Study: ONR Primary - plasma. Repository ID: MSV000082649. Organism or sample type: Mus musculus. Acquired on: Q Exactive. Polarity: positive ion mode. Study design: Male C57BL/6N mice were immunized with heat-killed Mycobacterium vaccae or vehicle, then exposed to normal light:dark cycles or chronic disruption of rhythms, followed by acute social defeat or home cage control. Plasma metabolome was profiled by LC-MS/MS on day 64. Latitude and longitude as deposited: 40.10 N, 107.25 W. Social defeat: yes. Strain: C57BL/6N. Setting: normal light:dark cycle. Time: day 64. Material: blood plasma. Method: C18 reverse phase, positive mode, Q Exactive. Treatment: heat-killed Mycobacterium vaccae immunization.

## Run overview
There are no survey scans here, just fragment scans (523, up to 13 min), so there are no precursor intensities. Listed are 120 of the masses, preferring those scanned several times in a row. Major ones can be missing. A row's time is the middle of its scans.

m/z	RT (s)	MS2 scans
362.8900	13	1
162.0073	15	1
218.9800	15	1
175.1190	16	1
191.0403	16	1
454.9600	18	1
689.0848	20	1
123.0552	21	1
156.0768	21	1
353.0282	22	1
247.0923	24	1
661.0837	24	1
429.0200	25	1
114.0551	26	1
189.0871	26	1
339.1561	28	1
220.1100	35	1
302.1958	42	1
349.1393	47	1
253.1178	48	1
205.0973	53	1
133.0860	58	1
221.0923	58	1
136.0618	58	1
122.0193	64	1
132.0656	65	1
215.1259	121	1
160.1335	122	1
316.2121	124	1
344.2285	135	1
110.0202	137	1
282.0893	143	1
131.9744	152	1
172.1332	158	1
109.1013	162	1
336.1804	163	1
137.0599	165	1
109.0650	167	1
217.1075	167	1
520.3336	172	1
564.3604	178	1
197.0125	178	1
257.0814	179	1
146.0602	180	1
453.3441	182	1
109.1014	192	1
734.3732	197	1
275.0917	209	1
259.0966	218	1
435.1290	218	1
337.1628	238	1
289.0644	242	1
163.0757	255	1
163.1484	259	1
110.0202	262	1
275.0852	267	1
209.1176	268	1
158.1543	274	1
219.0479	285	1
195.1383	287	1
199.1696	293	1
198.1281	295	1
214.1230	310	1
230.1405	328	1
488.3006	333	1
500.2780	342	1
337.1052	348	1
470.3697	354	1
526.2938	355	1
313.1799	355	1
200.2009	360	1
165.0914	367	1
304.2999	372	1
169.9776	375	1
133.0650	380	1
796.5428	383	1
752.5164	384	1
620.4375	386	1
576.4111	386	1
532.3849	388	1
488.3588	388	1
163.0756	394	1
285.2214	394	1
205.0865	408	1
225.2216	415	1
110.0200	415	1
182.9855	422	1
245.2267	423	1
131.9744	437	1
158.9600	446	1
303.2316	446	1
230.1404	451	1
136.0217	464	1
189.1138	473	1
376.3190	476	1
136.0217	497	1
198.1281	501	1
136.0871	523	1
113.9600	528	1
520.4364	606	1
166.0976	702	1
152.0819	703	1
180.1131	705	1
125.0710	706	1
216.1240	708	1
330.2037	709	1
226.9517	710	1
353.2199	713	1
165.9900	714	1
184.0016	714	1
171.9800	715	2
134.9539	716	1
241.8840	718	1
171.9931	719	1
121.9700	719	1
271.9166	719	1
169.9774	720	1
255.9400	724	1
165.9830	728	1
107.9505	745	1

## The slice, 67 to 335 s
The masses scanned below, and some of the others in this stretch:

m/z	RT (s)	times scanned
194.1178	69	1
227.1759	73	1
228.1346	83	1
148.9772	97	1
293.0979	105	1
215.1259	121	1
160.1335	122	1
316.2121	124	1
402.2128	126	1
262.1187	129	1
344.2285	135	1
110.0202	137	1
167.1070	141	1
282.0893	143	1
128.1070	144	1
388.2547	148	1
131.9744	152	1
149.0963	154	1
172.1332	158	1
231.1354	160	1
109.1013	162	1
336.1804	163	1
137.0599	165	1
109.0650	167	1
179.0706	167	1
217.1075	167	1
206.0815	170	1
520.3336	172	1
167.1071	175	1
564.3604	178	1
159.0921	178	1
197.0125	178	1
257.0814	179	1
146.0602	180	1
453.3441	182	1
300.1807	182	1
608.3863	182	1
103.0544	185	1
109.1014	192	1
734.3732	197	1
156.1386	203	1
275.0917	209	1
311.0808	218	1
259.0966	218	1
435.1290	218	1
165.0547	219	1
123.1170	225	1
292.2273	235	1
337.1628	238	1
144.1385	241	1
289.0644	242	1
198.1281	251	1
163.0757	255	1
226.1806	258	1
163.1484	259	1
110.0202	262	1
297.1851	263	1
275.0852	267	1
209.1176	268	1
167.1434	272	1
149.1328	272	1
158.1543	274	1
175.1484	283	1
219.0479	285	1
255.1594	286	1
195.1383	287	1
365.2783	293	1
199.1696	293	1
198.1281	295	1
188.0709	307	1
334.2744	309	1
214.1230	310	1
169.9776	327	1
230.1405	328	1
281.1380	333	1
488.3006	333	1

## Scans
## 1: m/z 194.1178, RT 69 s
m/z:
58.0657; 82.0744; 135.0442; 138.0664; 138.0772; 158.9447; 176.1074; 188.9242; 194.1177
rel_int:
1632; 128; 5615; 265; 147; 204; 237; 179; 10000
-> Likely formula C11H15NO2 ([M+H]+, ion C11H16NO2+). Estimated probability 0.95.
Peaks: 58.0657 = C3H8N+ loss of C8H8O2; 135.0442 = C8H7O2+ loss of C3H9N; 176.1074 = C11H14NO+ loss of H2O; 194.1177 = C11H16NO2+ (precursor)
Candidates for C11H15NO2 [M+H]+, with the chance of each: 3-[[ethyl(methyl)amino]methyl]benzoic acid, CCN(C)Cc1cccc(C(=O)O)c1 5%; 1,3-Benzodioxolylbutanamine, CCC(N)Cc1ccc2c(c1)OCO2 4%; CNC(C)Cc1cccc(C(=O)O)c1 (in silico) 3%; none of these 88%

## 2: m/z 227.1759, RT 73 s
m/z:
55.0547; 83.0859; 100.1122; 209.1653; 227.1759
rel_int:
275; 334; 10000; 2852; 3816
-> Ion formula C12H23N2O2+; adduct and structure open. Estimated probability 1.00.
Peaks: 100.1122 = C6H14N+ loss of C6H9NO2; 209.1653 = C12H21N2O+ loss of H2O; 227.1759 = C12H23N2O2+ (precursor)

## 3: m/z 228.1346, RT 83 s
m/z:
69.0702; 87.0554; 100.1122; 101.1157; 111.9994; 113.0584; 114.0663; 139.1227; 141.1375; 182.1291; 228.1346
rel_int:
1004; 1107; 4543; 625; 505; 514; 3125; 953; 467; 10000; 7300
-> Likely formula C10H17N3O3 ([M+H]+, ion C10H18N3O3+). Estimated probability 0.93.
Peaks: 69.0702 = C5H9+ loss of C5H9N3O3; 87.0554 = C3H7N2O+ loss of C7H11NO2; 100.1122 = C6H14N+ loss of C4H4N2O3; 114.0663 = C4H8N3O+ loss of C6H10O2; 139.1227 = C8H15N2+ loss of C2H3NO3; 182.1291 = C9H16N3O+ loss of CH2O2; 228.1346 = C10H18N3O3+ (precursor)

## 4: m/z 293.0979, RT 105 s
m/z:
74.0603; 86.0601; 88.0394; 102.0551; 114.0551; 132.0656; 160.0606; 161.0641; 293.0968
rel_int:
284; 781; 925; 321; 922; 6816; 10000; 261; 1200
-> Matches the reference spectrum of EDTA. Formula C10H16N2O8, ion [M+H]+, structure C(=O)(O)CN(CCN(CC(=O)O)CC(=O)O)CC(=O)O.
Peaks: 74.0603 = C3H8NO+; 86.0601 = C4H8NO+; 88.0394 = C3H6NO2+; 102.0551 = C4H8NO2+ loss of C6H9NO6; 114.0551 = C5H8NO2+ loss of C5H9NO6; 132.0656 = C5H10NO3+ loss of C5H7NO5; 160.0606 = C6H10NO4+ (piece *CCN(CC(=O)O)CC(=O)O); 293.0968 = C10H17N2O8+ (precursor)

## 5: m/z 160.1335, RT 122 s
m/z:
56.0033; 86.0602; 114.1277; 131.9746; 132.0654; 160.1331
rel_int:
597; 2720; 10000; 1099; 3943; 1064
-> Ion formula C8H18NO2+; adduct and structure open. Estimated probability 1.00.
Peaks: 86.0602 = C4H8NO+ loss of C4H10O; 114.1277 = C7H16N+ loss of CH2O2; 160.1331 = C8H18NO2+ (precursor)

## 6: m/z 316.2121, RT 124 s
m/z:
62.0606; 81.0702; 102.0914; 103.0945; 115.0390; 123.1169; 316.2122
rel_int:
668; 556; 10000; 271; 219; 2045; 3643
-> Likely formula C16H29NO5 ([M+H]+, ion C16H30NO5+). Estimated probability 0.91.
Peaks: 62.0606 = C2H8NO+; 81.0702 = C6H9+; 102.0914 = C5H12NO+; 123.1169 = C9H15+ loss of C7H15NO5; 316.2122 = C16H30NO5+ (precursor)
Candidates for C16H29NO5 [M+H]+, with the chance of each: COC(=O)CCC(=O)OCCN1C(C)(C)CC(O)CC1(C)C 11%; CC1(C)CC(OC(=O)CCCC(=O)O)CC(C)(C)N1CCO (in silico) 3%; COC(=O)CCC(=O)OC1CC(C)(C)N(CCO)C(C)(C)C1 (in silico) 3%; none of these 83%

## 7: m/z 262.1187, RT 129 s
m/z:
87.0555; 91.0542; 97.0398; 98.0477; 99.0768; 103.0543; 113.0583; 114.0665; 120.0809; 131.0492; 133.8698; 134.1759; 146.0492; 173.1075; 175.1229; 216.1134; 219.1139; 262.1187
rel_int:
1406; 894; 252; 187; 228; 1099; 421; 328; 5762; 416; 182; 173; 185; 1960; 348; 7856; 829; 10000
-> Likely formula C13H15N3O3 ([M+H]+, ion C13H16N3O3+). Estimated probability 0.90.
Peaks: 87.0555 = C3H7N2O+ loss of C10H9NO2; 91.0542 = C7H7+ loss of C6H9N3O3; 103.0543 = C8H7+ loss of C5H9N3O3; 114.0665 = C4H8N3O+ loss of C9H8O2; 120.0809 = C8H10N+ loss of C5H6N2O3; 131.0492 = C9H7O+ loss of C4H9N3O2; 173.1075 = C11H13N2+ loss of C2H3NO3; 175.1229 = C11H15N2+ loss of C2HNO3; 216.1134 = C12H14N3O+ loss of CH2O2; 219.1139 = C12H15N2O2+ loss of HNCO; 262.1187 = C13H16N3O3+ (precursor)

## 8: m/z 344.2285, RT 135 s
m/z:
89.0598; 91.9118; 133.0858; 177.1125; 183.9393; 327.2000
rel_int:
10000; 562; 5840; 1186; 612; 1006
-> C14H30O8, seen as [M+NH4]+; assigned to heptaethylene glycol, OCCOCCOCCOCCOCCOCCOCCO. Estimated probability 0.95.
Peaks: 89.0598 = C4H9O2+ (piece *CCOCCO); 133.0858 = C6H13O3+ (piece *CCOCCOCCO); 177.1125 = C8H17O4+ (piece *CCOCCOCCOCCO)
Candidates for C14H30O8 [M+NH4]+, with the chance of each: heptaethylene glycol, OCCOCCOCCOCCOCCOCCOCCO 95%; none of these 5%

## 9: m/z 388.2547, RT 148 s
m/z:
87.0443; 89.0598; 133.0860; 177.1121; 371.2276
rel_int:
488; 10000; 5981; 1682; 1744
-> C16H34O9, seen as [M+NH4]+; assigned to Octaethylene glycol, OCCOCCOCCOCCOCCOCCOCCOCCO. Estimated probability 0.90.
Peaks: 87.0443 = C4H7O2+; 89.0598 = C4H9O2+ (piece *CCOCCO); 133.0860 = C6H13O3+ (piece *CCOCCOCCO); 177.1121 = C8H17O4+ (piece *CCOCCOCCOCCO); 371.2276 = C16H35O9+ loss of NH3
Candidates for C16H34O9 [M+NH4]+, with the chance of each: Octaethylene glycol, OCCOCCOCCOCCOCCOCCOCCOCCO 90%; none of these 10%

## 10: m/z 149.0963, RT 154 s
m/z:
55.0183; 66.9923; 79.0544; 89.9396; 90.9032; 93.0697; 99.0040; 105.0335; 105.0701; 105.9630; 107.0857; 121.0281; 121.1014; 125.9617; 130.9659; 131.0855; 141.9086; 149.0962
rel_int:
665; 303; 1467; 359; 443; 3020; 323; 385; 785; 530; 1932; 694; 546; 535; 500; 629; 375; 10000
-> Ion formula C10H13O+; adduct and structure open. Estimated probability 1.00.
Peaks: 55.0183 = C3H3O+ loss of C7H10; 79.0544 = C6H7+ loss of C4H6O; 93.0697 = C7H9+ loss of C3H4O; 105.0335 = C7H5O+ loss of C3H8; 105.0701 = C8H9+ loss of C2H4O; 107.0857 = C8H11+ loss of C2H2O; 121.1014 = C9H13+ loss of CO; 131.0855 = C10H11+ loss of H2O; 149.0962 = C10H13O+ (precursor)
Candidates for C10H14O2 [M+H-H2O]+, with the chance of each: 4-cyclohexa-1,5-dien-1-ylbutanoic acid, O=C(O)CCCC1=CCCC=C1 4%; none of these 96%

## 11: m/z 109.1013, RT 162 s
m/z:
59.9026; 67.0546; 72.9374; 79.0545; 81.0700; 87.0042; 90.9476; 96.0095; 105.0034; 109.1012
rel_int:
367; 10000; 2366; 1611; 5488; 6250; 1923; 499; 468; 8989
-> Ion formula C8H13+; adduct and structure open. Estimated probability 1.00.
Peaks: 67.0546 = C5H7+ loss of C3H6; 79.0545 = C6H7+ loss of C2H6; 81.0700 = C6H9+ loss of C2H4; 109.1012 = C8H13+ (precursor)

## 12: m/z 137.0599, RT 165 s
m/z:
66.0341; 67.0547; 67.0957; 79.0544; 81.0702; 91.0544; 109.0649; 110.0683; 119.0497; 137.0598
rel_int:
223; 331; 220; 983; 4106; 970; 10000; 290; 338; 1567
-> Ion formula C8H9O2+; adduct and structure open. Estimated probability 1.00.
Peaks: 79.0544 = C6H7+ loss of C2H2O2; 81.0702 = C6H9+ loss of C2O2; 91.0544 = C7H7+ loss of CH2O2; 109.0649 = C7H9O+ loss of CO; 137.0598 = C8H9O2+ (precursor)

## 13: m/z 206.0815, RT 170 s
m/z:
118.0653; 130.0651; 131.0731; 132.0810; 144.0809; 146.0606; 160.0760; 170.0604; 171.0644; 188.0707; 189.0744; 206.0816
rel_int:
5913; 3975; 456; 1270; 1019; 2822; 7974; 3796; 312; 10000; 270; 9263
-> Level 2: Indolelactic acid | C11H11NO3 | [M+H]+ | O=C(O)C(O)Cc1c[nH]c2ccccc12 No standard was run, so an isomer is possible.
Peaks: 118.0653 = C8H8N+ (piece *c1c[nH]c2ccccc12); 130.0651 = C9H8N+ indolylmethyl (quinolinium); 132.0810 = C9H10N+ (piece *Cc1c[nH]c2ccccc12); 144.0809 = C10H10N+ loss of CH2O3; 146.0606 = C9H8NO+ loss of C2H4O2; 160.0760 = C10H10NO+ loss of CH2O2; 170.0604 = C11H8NO+ loss of 2 H2O; 188.0707 = C11H10NO2+ loss of H2O; 206.0816 = C11H12NO3+ (precursor)

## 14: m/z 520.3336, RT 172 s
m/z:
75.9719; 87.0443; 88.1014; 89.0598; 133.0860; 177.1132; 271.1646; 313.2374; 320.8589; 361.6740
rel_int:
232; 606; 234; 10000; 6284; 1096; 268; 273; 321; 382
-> C22H46O12, seen as [M+NH4]+; assigned to undecaethylene glycol, OCCOCCOCCOCCOCCOCCOCCOCCOCCOCCOCCO. Estimated probability 0.95.
Peaks: 87.0443 = C4H7O2+; 89.0598 = C4H9O2+ (piece *CCOCCO); 133.0860 = C6H13O3+ (piece *CCOCCOCCO); 177.1132 = C8H17O4+ (piece *CCOCCOCCOCCO)
Candidates for C22H46O12 [M+NH4]+, with the chance of each: undecaethylene glycol, OCCOCCOCCOCCOCCOCCOCCOCCOCCOCCOCCO 95%; none of these 5%

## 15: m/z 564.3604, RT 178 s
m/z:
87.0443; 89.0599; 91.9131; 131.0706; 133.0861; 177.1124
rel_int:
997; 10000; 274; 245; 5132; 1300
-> Formula C24H50O13, ion [M+NH4]+. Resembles dodecaethylene glycol (OCCOCCOCCOCCOCCOCCOCCOCCOCCOCCOCCOCCO) but not peak for peak; possibly an isomer.
Peaks: 87.0443 = C4H7O2+; 89.0599 = C4H9O2+; 131.0706 = C6H11O3+; 133.0861 = C6H13O3+; 177.1124 = C8H17O4+

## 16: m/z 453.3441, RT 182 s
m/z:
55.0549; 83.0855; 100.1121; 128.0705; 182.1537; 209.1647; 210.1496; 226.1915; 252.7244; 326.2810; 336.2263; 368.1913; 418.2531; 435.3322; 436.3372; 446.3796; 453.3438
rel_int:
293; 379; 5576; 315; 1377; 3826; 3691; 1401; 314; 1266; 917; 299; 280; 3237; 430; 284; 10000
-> Ion formula C24H45N4O4+; adduct and structure open. Estimated probability 1.00.
Peaks: 55.0549 = C4H7+; 83.0855 = C6H11+; 100.1121 = C6H14N+; 128.0705 = C6H10NO2+; 182.1537 = C11H20NO+; 209.1647 = C12H21N2O+; 210.1496 = C12H20NO2+; 226.1915 = C12H24N3O+; 326.2810 = C18H36N3O2+ loss of C6H9NO2; 435.3322 = C24H43N4O3+ loss of H2O; 453.3438 = C24H45N4O4+ (precursor)

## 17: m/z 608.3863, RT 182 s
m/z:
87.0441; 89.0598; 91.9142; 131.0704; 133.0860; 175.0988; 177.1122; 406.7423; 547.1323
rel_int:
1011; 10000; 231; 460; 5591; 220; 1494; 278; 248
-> C26H54O14, seen as [M+NH4]+; assigned to HO-PEG13-OH, OCCOCCOCCOCCOCCOCCOCCOCCOCCOCCOCCOCCOCCO. Estimated probability 0.97. Class: Organooxygen compounds.
Peaks: 87.0441 = C4H7O2+; 89.0598 = C4H9O2+ (piece *CCOCCO); 131.0704 = C6H11O3+; 133.0860 = C6H13O3+ (piece *CCOCCOCCO); 177.1122 = C8H17O4+ (piece *CCOCCOCCOCCO)
Candidates for C26H54O14 [M+NH4]+, with the chance of each: HO-PEG13-OH, OCCOCCOCCOCCOCCOCCOCCOCCOCCOCCOCCOCCOCCO 97%; none of these 3%

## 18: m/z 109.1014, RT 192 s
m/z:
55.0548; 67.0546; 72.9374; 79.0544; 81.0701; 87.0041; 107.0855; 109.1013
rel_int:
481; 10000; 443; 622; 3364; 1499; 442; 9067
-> Ion formula C8H13+; adduct and structure open. Estimated probability 1.00.
Peaks: 55.0548 = C4H7+ loss of C4H6; 67.0546 = C5H7+ loss of C3H6; 79.0544 = C6H7+ loss of C2H6; 81.0701 = C6H9+ loss of C2H4; 109.1013 = C8H13+ (precursor)

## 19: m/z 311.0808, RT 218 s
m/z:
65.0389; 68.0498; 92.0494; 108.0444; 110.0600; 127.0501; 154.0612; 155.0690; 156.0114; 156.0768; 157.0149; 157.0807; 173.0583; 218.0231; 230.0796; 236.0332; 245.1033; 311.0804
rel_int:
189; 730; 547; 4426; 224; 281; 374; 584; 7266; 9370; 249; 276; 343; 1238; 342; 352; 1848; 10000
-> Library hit: Sulfadimethoxine; C12H14N4O4S; [M+H]+; COc1cc(NS(=O)(=O)c2ccc(N)cc2)nc(OC)n1. Could also be Sulfadoxine (COc1ncnc(NS(=O)(=O)c2ccc(N)cc2)c1OC).
Peaks: 65.0389 = C5H5+; 92.0494 = C6H6N+; 108.0444 = C6H6NO+; 110.0600 = C6H8NO+; 127.0501 = C5H7N2O2+ loss of C7H8N2O2S; 154.0612 = C6H8N3O2+ loss of C6H7NO2S; 156.0114 = C6H6NO2S+ loss of C6H9N3O2; 156.0768 = C6H10N3O2+ loss of C6H5NO2S; 218.0231 = C6H8N3O4S+ loss of C6H7N; 245.1033 = C12H13N4O2+ loss of H2O2S; 311.0804 = C12H15N4O4S+ (precursor)

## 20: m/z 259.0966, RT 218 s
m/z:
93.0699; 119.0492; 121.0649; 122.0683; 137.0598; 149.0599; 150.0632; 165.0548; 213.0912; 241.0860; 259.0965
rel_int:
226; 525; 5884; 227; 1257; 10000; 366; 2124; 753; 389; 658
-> Ion formula C15H15O4+; adduct and structure open. Estimated probability 1.00.
Peaks: 119.0492 = C8H7O+ loss of C7H8O3; 121.0649 = C8H9O+ loss of C7H6O3; 137.0598 = C8H9O2+ loss of C7H6O2; 149.0599 = C9H9O2+ loss of C6H6O2; 165.0548 = C9H9O3+ loss of C6H6O; 213.0912 = C14H13O2+ loss of CH2O2; 259.0965 = C15H15O4+ (precursor)

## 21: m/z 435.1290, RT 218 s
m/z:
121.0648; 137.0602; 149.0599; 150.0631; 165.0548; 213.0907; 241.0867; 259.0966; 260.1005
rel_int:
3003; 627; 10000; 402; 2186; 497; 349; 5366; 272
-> Ion formula C21H23O10+; adduct and structure open. Estimated probability 1.00.
Peaks: 121.0648 = C8H9O+; 137.0602 = C8H9O2+; 149.0599 = C9H9O2+; 165.0548 = C9H9O3+; 213.0907 = C14H13O2+; 259.0966 = C15H15O4+ loss of C6H8O6

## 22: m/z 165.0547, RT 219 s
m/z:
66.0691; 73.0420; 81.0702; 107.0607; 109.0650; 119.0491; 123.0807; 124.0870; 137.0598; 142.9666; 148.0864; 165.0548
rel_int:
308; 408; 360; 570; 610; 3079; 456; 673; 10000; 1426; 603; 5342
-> Ion formula C9H9O3+; adduct and structure open. Estimated probability 0.99.
Peaks: 109.0650 = C7H9O+ loss of C2O2; 119.0491 = C8H7O+ loss of CH2O2; 137.0598 = C8H9O2+ loss of CO; 165.0548 = C9H9O3+ (precursor)

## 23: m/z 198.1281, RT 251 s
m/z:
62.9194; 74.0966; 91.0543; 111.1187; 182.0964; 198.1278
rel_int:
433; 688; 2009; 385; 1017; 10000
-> Ion formula C14H16N+; adduct and structure open. Estimated probability 1.00.
Peaks: 91.0543 = C7H7+ loss of C7H9N; 182.0964 = C13H12N+ loss of CH4; 198.1278 = C14H16N+ (precursor)

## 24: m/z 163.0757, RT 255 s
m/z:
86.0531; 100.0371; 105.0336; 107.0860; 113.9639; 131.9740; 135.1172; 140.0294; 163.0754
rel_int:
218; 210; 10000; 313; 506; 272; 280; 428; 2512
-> Ion formula C10H11O2+; adduct and structure open. Estimated probability 0.94.
Peaks: 105.0336 = C7H5O+ loss of C3H6O; 163.0754 = C10H11O2+ (precursor)
Candidates, with the chance of each: 3-hydroxypropyl benzoate, O=C(OCCCO)c1ccccc1 as [M+H-H2O]+ 5%; Benzoylacetone, CC(=O)CC(=O)c1ccccc1 as [M+H]+ 5%; Allyl benzoate, C=CCOC(=O)c1ccccc1 as [M+H]+ 4%; none of these 86%

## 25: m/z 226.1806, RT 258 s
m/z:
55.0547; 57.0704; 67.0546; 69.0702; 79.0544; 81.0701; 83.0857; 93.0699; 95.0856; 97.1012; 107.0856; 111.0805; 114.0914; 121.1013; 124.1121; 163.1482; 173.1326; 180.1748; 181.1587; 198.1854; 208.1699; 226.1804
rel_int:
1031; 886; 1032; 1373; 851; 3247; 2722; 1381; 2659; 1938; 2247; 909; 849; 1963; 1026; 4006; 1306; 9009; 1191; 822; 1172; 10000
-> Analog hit: FA 13:1;O2 | [M+H-H2O]+ | delta -0.9840 | +HN -O. Ion formula C13H24NO2+. Likely change: O replaced by NH (such as acid to amide). The scaffold is a hypothesis.
Peaks: 55.0547 = C4H7+ loss of C9H17NO2; 57.0704 = C4H9+ loss of C9H15NO2; 67.0546 = C5H7+ loss of C8H17NO2; 69.0702 = C5H9+ loss of C8H15NO2; 79.0544 = C6H7+ loss of C7H17NO2; 81.0701 = C6H9+ loss of C7H15NO2; 83.0857 = C6H11+ loss of C7H13NO2; 93.0699 = C7H9+ loss of C6H15NO2; 95.0856 = C7H11+ loss of C6H13NO2; 97.1012 = C7H13+ loss of C6H11NO2; 107.0856 = C8H11+ loss of C5H13NO2; 111.0805 = C7H11O+ loss of C6H13NO; 114.0914 = C6H12NO+ loss of C7H12O; 121.1013 = C9H13+ loss of C4H11NO2; 124.1121 = C8H14N+ loss of C5H10O2; 163.1482 = C12H19+ loss of CH5NO2; 180.1748 = C12H22N+ loss of CH2O2; 181.1587 = C12H21O+ loss of CH3NO; 226.1804 = C13H24NO2+ (precursor)

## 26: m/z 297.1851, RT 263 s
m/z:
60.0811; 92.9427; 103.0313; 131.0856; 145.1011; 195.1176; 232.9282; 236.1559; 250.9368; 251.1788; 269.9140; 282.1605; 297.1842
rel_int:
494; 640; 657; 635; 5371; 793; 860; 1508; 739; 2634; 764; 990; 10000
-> Ion formula C20H25O2+; adduct and structure open. Estimated probability 1.00.
Peaks: 131.0856 = C10H11+ loss of C10H14O2; 145.1011 = C11H13+ loss of C9H12O2; 195.1176 = C15H15+ loss of C5H10O2; 236.1559 = C18H20+•; 251.1788 = C19H23+ loss of CH2O2; 282.1605 = C19H22O2+•; 297.1842 = C20H25O2+ (precursor)

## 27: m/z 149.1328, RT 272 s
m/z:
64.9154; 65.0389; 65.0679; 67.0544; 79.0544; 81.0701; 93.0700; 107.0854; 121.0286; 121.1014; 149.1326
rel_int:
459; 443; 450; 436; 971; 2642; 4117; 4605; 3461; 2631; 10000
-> Ion formula C11H17+; adduct and structure open. Estimated probability 1.00.
Peaks: 65.0389 = C5H5+ loss of C6H12; 67.0544 = C5H7+ loss of C6H10; 79.0544 = C6H7+ loss of C5H10; 81.0701 = C6H9+ loss of C5H8; 93.0700 = C7H9+ loss of C4H8; 107.0854 = C8H11+ loss of C3H6; 121.1014 = C9H13+ loss of C2H4; 149.1326 = C11H17+ (precursor)

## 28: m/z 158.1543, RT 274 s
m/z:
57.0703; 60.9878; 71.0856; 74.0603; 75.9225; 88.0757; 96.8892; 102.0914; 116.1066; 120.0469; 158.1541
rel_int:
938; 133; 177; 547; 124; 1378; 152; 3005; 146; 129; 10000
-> Likely formula C9H19NO ([M+H]+, ion C9H20NO+). Estimated probability 0.97.
Peaks: 57.0703 = C4H9+ loss of C5H11NO; 71.0856 = C5H11+ loss of C4H9NO; 74.0603 = C3H8NO+ loss of C6H12; 88.0757 = C4H10NO+ loss of C5H10; 102.0914 = C5H12NO+ loss of C4H8; 116.1066 = C6H14NO+ loss of C3H6; 158.1541 = C9H20NO+ (precursor)

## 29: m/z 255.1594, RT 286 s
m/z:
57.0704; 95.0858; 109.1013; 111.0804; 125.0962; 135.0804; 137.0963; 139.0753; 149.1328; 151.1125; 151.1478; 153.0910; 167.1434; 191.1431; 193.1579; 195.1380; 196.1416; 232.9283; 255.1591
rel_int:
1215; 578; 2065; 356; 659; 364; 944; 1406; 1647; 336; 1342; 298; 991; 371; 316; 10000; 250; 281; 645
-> Likely formula C14H22O4 ([M+H]+, ion C14H23O4+). Estimated probability 0.91.
Peaks: 57.0704 = C4H9+ loss of C10H14O4; 95.0858 = C7H11+ loss of C7H12O4; 109.1013 = C8H13+ loss of C6H10O4; 125.0962 = C8H13O+ loss of C6H10O3; 137.0963 = C9H13O+ loss of C5H10O3; 139.0753 = C8H11O2+ loss of C6H12O2; 149.1328 = C11H17+ loss of C3H6O4; 151.1478 = C11H19+ loss of C3H4O4; 167.1434 = C11H19O+ loss of C3H4O3; 195.1380 = C12H19O2+ loss of C2H4O2; 255.1591 = C14H23O4+ (precursor)

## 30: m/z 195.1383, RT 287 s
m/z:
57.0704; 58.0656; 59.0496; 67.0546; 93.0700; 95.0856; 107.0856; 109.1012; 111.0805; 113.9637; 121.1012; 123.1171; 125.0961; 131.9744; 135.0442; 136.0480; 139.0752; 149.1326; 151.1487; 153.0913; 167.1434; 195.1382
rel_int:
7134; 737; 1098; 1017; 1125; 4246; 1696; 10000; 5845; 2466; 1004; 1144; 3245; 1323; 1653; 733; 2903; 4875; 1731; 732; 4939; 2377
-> Ion formula C12H19O2+; adduct and structure open. Estimated probability 1.00.
Peaks: 57.0704 = C4H9+ loss of C8H10O2; 59.0496 = C3H7O+ loss of C9H12O; 67.0546 = C5H7+ loss of C7H12O2; 93.0700 = C7H9+ loss of C5H10O2; 95.0856 = C7H11+ loss of C5H8O2; 107.0856 = C8H11+ loss of C4H8O2; 109.1012 = C8H13+ loss of C4H6O2; 111.0805 = C7H11O+ loss of C5H8O; 121.1012 = C9H13+ loss of C3H6O2; 123.1171 = C9H15+ loss of C3H4O2; 125.0961 = C8H13O+ loss of C4H6O; 139.0752 = C8H11O2+ loss of C4H8; 149.1326 = C11H17+ loss of CH2O2; 151.1487 = C11H19+ loss of CO2; 153.0913 = C9H13O2+ loss of C3H6; 167.1434 = C11H19O+ loss of CO; 195.1382 = C12H19O2+ (precursor)

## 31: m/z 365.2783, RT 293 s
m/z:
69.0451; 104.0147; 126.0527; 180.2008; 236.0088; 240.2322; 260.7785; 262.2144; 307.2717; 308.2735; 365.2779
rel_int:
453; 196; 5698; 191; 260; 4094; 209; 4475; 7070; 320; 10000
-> Lauramidopropyl betaine, CCCCCCCCCCCC(=O)NCCC[N+](C)(C)CC(=O)[O-] or a close isomer (C19H38N2O3, [M+Na]+). Estimated probability 0.94.
Peaks: 69.0451 = C3H5N2+; 126.0527 = C4H9NNaO2+; 240.2322 = C15H30NO+ loss of C4H8NNaO2; 262.2144 = C15H29NNaO+ loss of C4H9NO2; 307.2717 = C17H36N2NaO+ loss of C2H2O2; 365.2779 = C19H38N2NaO3+ (precursor)

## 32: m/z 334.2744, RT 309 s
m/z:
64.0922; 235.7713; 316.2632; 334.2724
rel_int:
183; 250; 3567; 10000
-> Ion formula C21H36NO2+; adduct and structure open. Estimated probability 0.98.
Peaks: 316.2632 = C21H34NO+ loss of H2O; 334.2724 = C21H36NO2+ (precursor)
Candidates for C21H35NO2 [M+H]+, with the chance of each: Preubetain H, CC(O)CCCCCCCC1CC(O)C(Cc2ccccc2)N1C 8%; CC(O)C1CCC2C3CCC4N(C)C(=O)CCC4(C)C3CCC12C 5%; Preubetain I, CCC(O)CCCCCCC1CC(O)C(Cc2ccccc2)N1C 4%; none of these 83%

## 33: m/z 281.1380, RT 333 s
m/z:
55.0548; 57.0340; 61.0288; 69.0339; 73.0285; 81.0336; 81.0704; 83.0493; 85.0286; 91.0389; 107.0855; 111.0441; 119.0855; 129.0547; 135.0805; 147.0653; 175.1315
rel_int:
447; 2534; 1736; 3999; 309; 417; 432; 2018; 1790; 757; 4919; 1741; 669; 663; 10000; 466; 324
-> Ion formula C15H21O5+; adduct and structure open. Estimated probability 1.00.
Peaks: 55.0548 = C4H7+; 57.0340 = C3H5O+; 61.0288 = C2H5O2+; 69.0339 = C4H5O+; 81.0336 = C5H5O+; 81.0704 = C6H9+; 83.0493 = C5H7O+ loss of C10H14O4; 85.0286 = C4H5O2+ loss of C11H16O3; 91.0389 = C3H7O3+ loss of C12H14O2; 107.0855 = C8H11+ loss of C7H10O5; 111.0441 = C6H7O2+ loss of C9H14O3; 119.0855 = C9H11+ loss of C6H10O5; 129.0547 = C6H9O3+ loss of C9H12O2; 135.0805 = C9H11O+ loss of C6H10O4; 147.0653 = C6H11O4+ loss of C9H10O
Candidates for C15H22O6 [M+H-H2O]+, with the chance of each: Cc1ccc(C2OC(CO)C(O)C(C(O)CO)O2)cc1C 27%; Cc1ccc(C2OCC(O)C(C(O)C(O)CO)O2)cc1C 9%; Cc1ccc(C2OCC(O)C(C(O)C(O)CO)O2)c(C)c1 7%; none of these 57%

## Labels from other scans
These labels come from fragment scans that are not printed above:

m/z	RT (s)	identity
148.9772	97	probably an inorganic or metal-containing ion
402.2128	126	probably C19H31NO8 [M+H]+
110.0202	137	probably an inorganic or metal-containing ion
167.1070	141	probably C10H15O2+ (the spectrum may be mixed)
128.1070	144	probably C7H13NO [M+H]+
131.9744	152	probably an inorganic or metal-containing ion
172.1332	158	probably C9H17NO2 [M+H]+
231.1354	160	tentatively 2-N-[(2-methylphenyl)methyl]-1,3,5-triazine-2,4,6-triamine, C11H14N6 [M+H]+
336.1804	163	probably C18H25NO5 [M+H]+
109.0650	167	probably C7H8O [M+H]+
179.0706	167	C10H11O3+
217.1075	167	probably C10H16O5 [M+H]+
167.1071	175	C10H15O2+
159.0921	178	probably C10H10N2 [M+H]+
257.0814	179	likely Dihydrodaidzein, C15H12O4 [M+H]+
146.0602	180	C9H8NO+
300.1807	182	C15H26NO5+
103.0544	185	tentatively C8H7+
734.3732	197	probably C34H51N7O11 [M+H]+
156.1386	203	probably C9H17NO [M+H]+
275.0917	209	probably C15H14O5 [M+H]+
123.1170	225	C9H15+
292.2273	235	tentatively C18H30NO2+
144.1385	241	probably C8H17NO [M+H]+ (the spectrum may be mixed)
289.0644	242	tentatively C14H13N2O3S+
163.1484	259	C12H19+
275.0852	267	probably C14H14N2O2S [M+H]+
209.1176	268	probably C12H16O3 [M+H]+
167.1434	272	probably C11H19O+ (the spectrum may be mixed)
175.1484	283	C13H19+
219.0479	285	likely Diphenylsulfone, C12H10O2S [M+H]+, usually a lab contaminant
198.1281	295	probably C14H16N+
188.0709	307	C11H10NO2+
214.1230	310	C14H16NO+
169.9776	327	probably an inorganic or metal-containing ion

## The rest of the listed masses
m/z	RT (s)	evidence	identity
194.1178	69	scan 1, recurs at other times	probably C11H15NO2 [M+H]+ (perhaps background, or a peak's tail)
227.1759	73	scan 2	C12H23N2O2+
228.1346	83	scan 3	probably C10H17N3O3 [M+H]+
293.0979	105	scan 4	putatively EDTA, C10H16N2O8 [M+H]+, usually a lab contaminant
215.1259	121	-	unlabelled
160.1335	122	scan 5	C8H18NO2+
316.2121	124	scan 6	probably C16H29NO5 [M+H]+
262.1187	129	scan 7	probably C13H15N3O3 [M+H]+
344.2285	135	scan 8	heptaethylene glycol, C14H30O8 [M+NH4]+, usually a lab contaminant
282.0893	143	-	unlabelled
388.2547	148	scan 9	Octaethylene glycol, C16H34O9 [M+NH4]+, usually a lab contaminant
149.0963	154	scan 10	C10H13O+
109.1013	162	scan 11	C8H13+
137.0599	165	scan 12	C8H9O2+
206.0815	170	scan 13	putatively Indolelactic acid, C11H11NO3 [M+H]+
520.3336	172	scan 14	undecaethylene glycol, C22H46O12 [M+NH4]+, usually a lab contaminant
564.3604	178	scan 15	tentatively dodecaethylene glycol or an isomer, C24H50O13 [M+NH4]+, usually a lab contaminant
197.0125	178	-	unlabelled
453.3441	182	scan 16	C24H45N4O4+
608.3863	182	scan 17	HO-PEG13-OH, C26H54O14 [M+NH4]+, usually a lab contaminant
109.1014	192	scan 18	C8H13+
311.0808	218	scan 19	putatively Sulfadimethoxine or an isomer, C12H14N4O4S [M+H]+, often an added standard
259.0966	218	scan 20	C15H15O4+
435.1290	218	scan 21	C21H23O10+
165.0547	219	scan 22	C9H9O3+
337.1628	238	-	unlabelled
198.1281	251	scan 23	C14H16N+
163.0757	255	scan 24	C10H11O2+
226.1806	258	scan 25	C13H24NO2+
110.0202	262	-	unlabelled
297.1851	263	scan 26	C20H25O2+
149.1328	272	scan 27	C11H17+
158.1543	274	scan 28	probably C9H19NO [M+H]+
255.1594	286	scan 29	probably C14H22O4 [M+H]+
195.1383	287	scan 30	C12H19O2+
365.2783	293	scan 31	Lauramidopropyl betaine or an isomer, C19H38N2O3 [M+Na]+, usually a lab contaminant
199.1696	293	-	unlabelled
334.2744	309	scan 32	C21H36NO2+
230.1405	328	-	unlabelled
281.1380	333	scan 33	C15H21O5+
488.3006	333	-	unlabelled